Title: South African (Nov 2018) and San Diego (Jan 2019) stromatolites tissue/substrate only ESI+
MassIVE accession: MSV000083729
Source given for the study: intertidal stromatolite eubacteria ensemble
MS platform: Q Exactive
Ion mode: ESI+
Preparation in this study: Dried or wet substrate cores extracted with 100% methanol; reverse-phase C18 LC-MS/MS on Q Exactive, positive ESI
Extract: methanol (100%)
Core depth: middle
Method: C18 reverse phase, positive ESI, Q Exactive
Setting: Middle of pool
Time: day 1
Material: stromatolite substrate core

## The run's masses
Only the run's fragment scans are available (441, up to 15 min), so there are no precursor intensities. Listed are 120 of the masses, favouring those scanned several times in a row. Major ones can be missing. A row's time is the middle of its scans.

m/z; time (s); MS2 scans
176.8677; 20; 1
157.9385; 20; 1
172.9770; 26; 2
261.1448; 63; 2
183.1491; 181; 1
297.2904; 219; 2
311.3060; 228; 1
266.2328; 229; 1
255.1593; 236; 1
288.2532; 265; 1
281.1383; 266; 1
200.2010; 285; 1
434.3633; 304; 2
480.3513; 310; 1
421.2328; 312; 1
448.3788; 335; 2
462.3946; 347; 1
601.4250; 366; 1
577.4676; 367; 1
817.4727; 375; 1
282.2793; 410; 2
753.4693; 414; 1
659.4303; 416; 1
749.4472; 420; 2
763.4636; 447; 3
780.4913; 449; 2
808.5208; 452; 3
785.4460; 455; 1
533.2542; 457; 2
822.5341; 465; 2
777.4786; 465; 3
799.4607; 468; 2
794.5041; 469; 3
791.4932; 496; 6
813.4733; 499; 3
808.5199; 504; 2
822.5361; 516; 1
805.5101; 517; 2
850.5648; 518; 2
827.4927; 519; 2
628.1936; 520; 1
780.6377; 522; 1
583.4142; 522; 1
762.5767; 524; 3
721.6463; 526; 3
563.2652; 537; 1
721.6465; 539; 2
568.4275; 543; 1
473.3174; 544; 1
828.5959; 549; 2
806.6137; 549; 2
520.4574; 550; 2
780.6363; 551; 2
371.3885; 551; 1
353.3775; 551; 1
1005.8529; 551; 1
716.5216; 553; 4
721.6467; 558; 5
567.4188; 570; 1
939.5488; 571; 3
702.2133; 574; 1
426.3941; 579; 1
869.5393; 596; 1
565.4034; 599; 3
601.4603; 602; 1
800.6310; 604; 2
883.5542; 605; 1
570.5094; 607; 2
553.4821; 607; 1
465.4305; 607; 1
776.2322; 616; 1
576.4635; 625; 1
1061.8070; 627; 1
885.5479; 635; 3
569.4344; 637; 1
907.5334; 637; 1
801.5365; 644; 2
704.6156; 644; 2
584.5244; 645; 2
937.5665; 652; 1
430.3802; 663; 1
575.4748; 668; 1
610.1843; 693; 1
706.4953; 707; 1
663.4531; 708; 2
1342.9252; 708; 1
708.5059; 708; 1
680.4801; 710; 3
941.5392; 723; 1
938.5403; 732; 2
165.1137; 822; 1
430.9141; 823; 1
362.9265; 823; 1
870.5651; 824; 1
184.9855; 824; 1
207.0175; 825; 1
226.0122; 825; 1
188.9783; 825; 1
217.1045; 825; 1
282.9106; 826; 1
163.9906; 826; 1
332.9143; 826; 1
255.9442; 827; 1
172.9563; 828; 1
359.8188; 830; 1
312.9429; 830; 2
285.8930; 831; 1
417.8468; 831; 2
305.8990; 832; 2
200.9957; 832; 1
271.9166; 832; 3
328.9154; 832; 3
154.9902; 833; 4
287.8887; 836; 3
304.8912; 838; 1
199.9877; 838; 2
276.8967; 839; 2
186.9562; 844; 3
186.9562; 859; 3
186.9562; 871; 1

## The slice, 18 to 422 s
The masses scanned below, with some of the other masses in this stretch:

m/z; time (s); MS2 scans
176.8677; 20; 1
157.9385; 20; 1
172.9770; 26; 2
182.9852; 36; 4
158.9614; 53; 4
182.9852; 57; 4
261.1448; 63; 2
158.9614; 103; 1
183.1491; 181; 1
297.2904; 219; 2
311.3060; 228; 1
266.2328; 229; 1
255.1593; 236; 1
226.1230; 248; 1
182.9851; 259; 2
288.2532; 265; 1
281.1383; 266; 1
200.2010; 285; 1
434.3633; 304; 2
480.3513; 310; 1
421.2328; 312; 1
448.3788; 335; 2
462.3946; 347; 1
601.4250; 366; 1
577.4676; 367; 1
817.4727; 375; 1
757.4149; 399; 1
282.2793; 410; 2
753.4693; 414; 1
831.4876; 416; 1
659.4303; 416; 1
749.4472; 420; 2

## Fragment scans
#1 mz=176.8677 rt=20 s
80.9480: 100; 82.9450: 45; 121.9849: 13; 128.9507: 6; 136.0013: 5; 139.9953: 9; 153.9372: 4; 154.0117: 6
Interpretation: Likely inorganic or metal-containing ion. A better scan would help confirm this. Confidence 0.78.

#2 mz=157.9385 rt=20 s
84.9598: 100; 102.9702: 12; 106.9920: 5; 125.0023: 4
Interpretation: Likely inorganic or metal-containing ion. Confidence 0.80.

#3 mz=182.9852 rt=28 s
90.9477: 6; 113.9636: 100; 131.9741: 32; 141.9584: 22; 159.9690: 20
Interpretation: Likely inorganic or metal-containing ion. Confidence 0.80.

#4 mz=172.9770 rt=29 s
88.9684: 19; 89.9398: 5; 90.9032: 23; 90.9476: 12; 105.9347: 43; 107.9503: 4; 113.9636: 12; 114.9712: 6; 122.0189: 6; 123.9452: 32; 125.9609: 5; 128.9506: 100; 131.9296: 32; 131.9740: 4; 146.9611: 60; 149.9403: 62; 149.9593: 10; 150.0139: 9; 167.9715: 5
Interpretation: Likely inorganic or metal-containing ion. Confidence 0.80.

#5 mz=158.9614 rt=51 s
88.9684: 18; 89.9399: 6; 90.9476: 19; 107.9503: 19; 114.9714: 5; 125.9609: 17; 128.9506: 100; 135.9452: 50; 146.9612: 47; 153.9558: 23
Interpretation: Likely salt cluster ion. Confidence 0.80.

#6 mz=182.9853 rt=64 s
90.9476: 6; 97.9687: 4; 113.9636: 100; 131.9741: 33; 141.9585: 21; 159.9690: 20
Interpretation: Likely inorganic or metal-containing ion. Confidence 0.80.

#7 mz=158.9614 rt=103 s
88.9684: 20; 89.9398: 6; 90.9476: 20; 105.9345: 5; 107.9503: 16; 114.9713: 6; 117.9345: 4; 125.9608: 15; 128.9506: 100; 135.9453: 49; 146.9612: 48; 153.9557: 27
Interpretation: Likely salt cluster ion. Confidence 0.80.

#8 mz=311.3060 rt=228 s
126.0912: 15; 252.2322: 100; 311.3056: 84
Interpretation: Ion formula C19H39N2O+; adduct and structure open. Confidence 1.00.
Assigned peaks:
311.3056 = C19H39N2O+ precursor
252.2322 = C16H30NO+ (C3H9N lost)
126.0912 = C7H12NO+

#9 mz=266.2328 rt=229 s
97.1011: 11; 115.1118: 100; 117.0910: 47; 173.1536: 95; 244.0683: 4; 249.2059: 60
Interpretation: [M+NH4]+ of C13H28O4, probably Tri(propylene glycol) butyl ether, CCCCOCC(C)OCC(C)OCC(C)O. Confidence 0.71. Likely class: Organooxygen compounds.
Structure candidates for C13H28O4 [M+NH4]+, most likely first:
Tri(propylene glycol) butyl ether, CCCCOCC(C)OCC(C)OCC(C)O (71%)
3-[3-(3-butoxypropoxy)propoxy]propan-1-ol, CCCCOCCCOCCCOCCCO (8%)
other (21%)
Assigned peaks:
249.2059 = C13H29O4+ (NH3 lost)
173.1536 = C10H21O2+
117.0910 = C6H13O2+
115.1118 = C7H15O+
97.1011 = C7H13+

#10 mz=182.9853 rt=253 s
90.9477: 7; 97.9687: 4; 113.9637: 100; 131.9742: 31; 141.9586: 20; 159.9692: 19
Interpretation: Likely inorganic or metal-containing ion. Confidence 0.80.

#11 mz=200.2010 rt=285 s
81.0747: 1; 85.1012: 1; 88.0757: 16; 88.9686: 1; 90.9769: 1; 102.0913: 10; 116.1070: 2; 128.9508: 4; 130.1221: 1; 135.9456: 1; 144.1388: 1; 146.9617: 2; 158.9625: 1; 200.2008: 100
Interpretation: Likely formula C12H25NO ([M+H]+, ion C12H26NO+). Confidence 0.98.
Structure candidates for C12H25NO [M+H]+, most likely first:
Dodecanamide, CCCCCCCCCCCC(N)=O (44%)
N,N-Dimethyldecanamide, CCCCCCCCCC(=O)N(C)C (5%)
other (51%)
Assigned peaks:
200.2008 = C12H26NO+ precursor
144.1388 = C8H18NO+ (C4H8 lost)
130.1221 = C7H16NO+ (C5H10 lost)
116.1070 = C6H14NO+ (C6H12 lost)
102.0913 = C5H12NO+ (C7H14 lost)
88.0757 = C4H10NO+
85.1012 = C6H13+

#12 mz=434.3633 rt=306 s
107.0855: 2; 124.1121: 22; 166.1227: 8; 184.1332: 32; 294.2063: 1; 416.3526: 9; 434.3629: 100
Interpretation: Ion formula C27H48NO3+; adduct and structure open. Confidence 0.98.
Assigned peaks:
434.3629 = C27H48NO3+ precursor
416.3526 = C27H46NO2+ (H2O lost)
294.2063 = C17H28NO3+
184.1332 = C10H18NO2+
166.1227 = C10H16NO+
124.1121 = C8H14N+
107.0855 = C8H11+

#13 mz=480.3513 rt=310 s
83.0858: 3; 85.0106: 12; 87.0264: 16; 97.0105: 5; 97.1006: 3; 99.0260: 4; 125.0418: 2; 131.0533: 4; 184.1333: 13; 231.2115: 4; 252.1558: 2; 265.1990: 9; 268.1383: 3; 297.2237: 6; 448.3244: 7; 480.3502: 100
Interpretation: Ranked ion formulas (unconfirmed): C28H50NO3S+ 0.47. Neutral losses: CH4O to 448.3244. Small ions: 97.1006 C7H13+, 83.0858 C6H11+.

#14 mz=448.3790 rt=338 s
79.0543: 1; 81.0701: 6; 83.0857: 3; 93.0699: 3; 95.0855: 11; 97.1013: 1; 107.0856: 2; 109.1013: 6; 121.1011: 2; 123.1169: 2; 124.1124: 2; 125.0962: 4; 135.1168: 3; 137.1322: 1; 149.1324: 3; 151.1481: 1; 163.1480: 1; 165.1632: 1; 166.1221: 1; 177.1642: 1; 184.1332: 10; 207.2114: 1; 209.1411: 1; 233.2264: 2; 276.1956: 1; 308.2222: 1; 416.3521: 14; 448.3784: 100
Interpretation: Ion formula C28H50NO3+; adduct and structure open. Confidence 0.96.
Assigned peaks:
448.3784 = C28H50NO3+ precursor
416.3521 = C27H46NO2+ (CH4O lost)
308.2222 = C18H30NO3+
276.1956 = C17H26NO2+
233.2264 = C17H29+
207.2114 = C15H27+
184.1332 = C10H18NO2+
177.1642 = C13H21+
166.1221 = C10H16NO+
165.1632 = C12H21+
163.1480 = C12H19+
151.1481 = C11H19+
149.1324 = C11H17+
137.1322 = C10H17+
135.1168 = C10H15+
125.0962 = C8H13O+
124.1124 = C8H14N+
123.1169 = C9H15+
121.1011 = C9H13+
109.1013 = C8H13+
107.0856 = C8H11+
97.1013 = C7H13+
95.0855 = C7H11+
93.0699 = C7H9+
83.0857 = C6H11+
81.0701 = C6H9+
79.0543 = C6H7+

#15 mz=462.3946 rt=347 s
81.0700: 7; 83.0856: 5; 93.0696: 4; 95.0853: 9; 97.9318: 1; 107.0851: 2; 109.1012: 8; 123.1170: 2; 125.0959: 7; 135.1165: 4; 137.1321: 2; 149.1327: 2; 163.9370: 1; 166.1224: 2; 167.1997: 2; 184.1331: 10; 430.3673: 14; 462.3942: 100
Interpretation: Best ion formula, uncertain: C29H52NO3+. Confidence 0.74.
Structure candidates, most likely first:
CC(=O)OC12CC3CCC4C(CCC5(C)C(C(C)CCCC(C)C)CCC45)C3(C)CC1O2 as [M+NH4]+ (13%)
CC(=O)OC1CC2CCC3C4CCC(C(C)CCCC(C)C)C4(C)CCC3C2(C)C(N)C1O as [M+H]+ (5%)
CC(=O)OC1CC2(C)C(CCC3C2CCC2(C)C(C(C)CCCC(C)C)CCC32)CC1=O as [M+NH4]+ (4%)
other (78%)
Assigned peaks:
462.3942 = C29H52NO3+ precursor
430.3673 = C28H48NO2+ (CH4O lost)
184.1331 = C10H18NO2+
166.1224 = C10H16NO+
149.1327 = C11H17+
137.1321 = C10H17+
135.1165 = C10H15+
125.0959 = C8H13O+
123.1170 = C9H15+
109.1012 = C8H13+
107.0851 = C8H11+
95.0853 = C7H11+
93.0696 = C7H9+
83.0856 = C6H11+
81.0700 = C6H9+

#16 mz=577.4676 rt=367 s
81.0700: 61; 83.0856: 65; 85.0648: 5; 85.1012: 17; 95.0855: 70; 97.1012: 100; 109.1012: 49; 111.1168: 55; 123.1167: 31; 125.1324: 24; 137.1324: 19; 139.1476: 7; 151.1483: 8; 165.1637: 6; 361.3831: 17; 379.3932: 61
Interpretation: [M+H]+ of C32H64O8; probably CC(O)CCCCCCCCCCCCCCCCCCCCCC(O)CCOC1OC(CO)C(O)C(O)C1O or a near isomer. Confidence 0.77. Likely class: Fatty Acyls.
Assigned peaks:
379.3932 = C26H51O+
165.1637 = C12H21+
151.1483 = C11H19+
139.1476 = C10H19+
137.1324 = C10H17+
125.1324 = C9H17+
123.1167 = C9H15+
111.1168 = C8H15+
109.1012 = C8H13+
97.1012 = C7H13+
95.0855 = C7H11+
85.1012 = C6H13+
85.0648 = C5H9O+
83.0856 = C6H11+
81.0700 = C6H9+

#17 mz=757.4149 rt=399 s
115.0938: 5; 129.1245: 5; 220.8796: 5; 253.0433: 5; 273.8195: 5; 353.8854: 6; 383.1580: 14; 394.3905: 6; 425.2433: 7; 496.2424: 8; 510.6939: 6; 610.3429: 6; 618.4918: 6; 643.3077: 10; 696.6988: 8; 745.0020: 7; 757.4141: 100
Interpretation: Likely formula C41H58N4O8 ([M+Na]+, ion C41H58N4NaO8+). Confidence 0.89. Likely class: Peptidomimetics. This ion alone may not settle the call.
Assigned peaks:
757.4141 = C41H58N4NaO8+ precursor
643.3077 = C34H44N4NaO7+
253.0433 = C8H10N2NaO6+

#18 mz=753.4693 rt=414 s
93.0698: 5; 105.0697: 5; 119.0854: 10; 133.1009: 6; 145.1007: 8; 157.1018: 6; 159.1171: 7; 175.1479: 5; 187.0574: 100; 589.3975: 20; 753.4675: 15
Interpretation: Likely formula C46H66O7 ([M+Na]+, ion C46H66NaO7+). Confidence 0.71. Likely class: Prenol lipids.
Structure candidates for C46H66O7 [M+Na]+, most likely first:
Myxoxanthophyll, CC(C=CC=C(C)C=CC=C(C)C=CC(OC1OC(C)C(O)C(O)C1O)C(C)(C)O)=CC=CC=C(C)C=CC=C(C)C=CC1=C(C)CC(O)CC1(C)C (16%)
other (84%)
Assigned peaks:
753.4675 = C46H66NaO7+ precursor
187.0574 = C6H12NaO5+
175.1479 = C13H19+
159.1171 = C12H15+
157.1018 = C12H13+
145.1007 = C11H13+
133.1009 = C10H13+
119.0854 = C9H11+
105.0697 = C8H9+
93.0698 = C7H9+

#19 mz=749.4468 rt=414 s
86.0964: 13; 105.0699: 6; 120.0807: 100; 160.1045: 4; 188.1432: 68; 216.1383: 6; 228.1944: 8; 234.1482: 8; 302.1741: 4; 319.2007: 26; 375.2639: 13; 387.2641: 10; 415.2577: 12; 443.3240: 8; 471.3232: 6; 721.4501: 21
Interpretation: Neutral losses: CO to 721.4501. Small ions: 120.0807 C8H10N+, 105.0699 C8H9+, 86.0964 C5H12N+. Commonly read as 120.0807 (phenylalanine immonium), though other structures fit.

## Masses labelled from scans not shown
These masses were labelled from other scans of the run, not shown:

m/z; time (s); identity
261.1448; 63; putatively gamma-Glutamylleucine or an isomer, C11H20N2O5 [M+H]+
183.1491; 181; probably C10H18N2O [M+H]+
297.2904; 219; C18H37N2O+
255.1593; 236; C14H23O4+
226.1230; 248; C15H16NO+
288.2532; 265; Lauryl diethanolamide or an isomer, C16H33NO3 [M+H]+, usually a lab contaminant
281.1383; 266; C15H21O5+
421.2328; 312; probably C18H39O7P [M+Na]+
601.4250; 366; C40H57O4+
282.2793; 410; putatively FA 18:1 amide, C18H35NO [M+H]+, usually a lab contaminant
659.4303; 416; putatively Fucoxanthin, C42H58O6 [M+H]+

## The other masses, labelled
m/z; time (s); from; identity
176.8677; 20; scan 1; probably an inorganic or metal-containing ion
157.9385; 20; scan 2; probably an inorganic or metal-containing ion
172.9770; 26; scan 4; probably an inorganic or metal-containing ion
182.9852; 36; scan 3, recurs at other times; probably an inorganic or metal-containing ion (perhaps background, or a peak's tail)
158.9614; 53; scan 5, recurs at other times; probably a salt cluster ion (perhaps background, or a peak's tail)
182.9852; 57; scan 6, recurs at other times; probably an inorganic or metal-containing ion (perhaps background, or a peak's tail)
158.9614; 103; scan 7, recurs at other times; probably a salt cluster ion (perhaps background, or a peak's tail)
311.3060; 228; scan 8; C19H39N2O+
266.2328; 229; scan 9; likely Tri(propylene glycol) butyl ether, C13H28O4 [M+NH4]+, usually a lab contaminant
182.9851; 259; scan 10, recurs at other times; probably an inorganic or metal-containing ion (perhaps background, or a peak's tail)
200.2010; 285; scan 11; probably C12H25NO [M+H]+
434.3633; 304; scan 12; C27H48NO3+
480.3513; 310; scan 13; not assigned
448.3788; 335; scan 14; C28H50NO3+
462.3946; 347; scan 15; tentatively C29H52NO3+
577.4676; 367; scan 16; likely CC(O)CCCCCCCCCCCCCCCCCCCCCC(O)CCOC1OC(CO)C(O)C(O)C1O or an isomer, C32H64O8 [M+H]+
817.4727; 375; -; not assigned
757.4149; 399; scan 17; probably C41H58N4O8 [M+Na]+
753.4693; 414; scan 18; probably C46H66O7 [M+Na]+
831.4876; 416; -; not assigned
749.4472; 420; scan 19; not assigned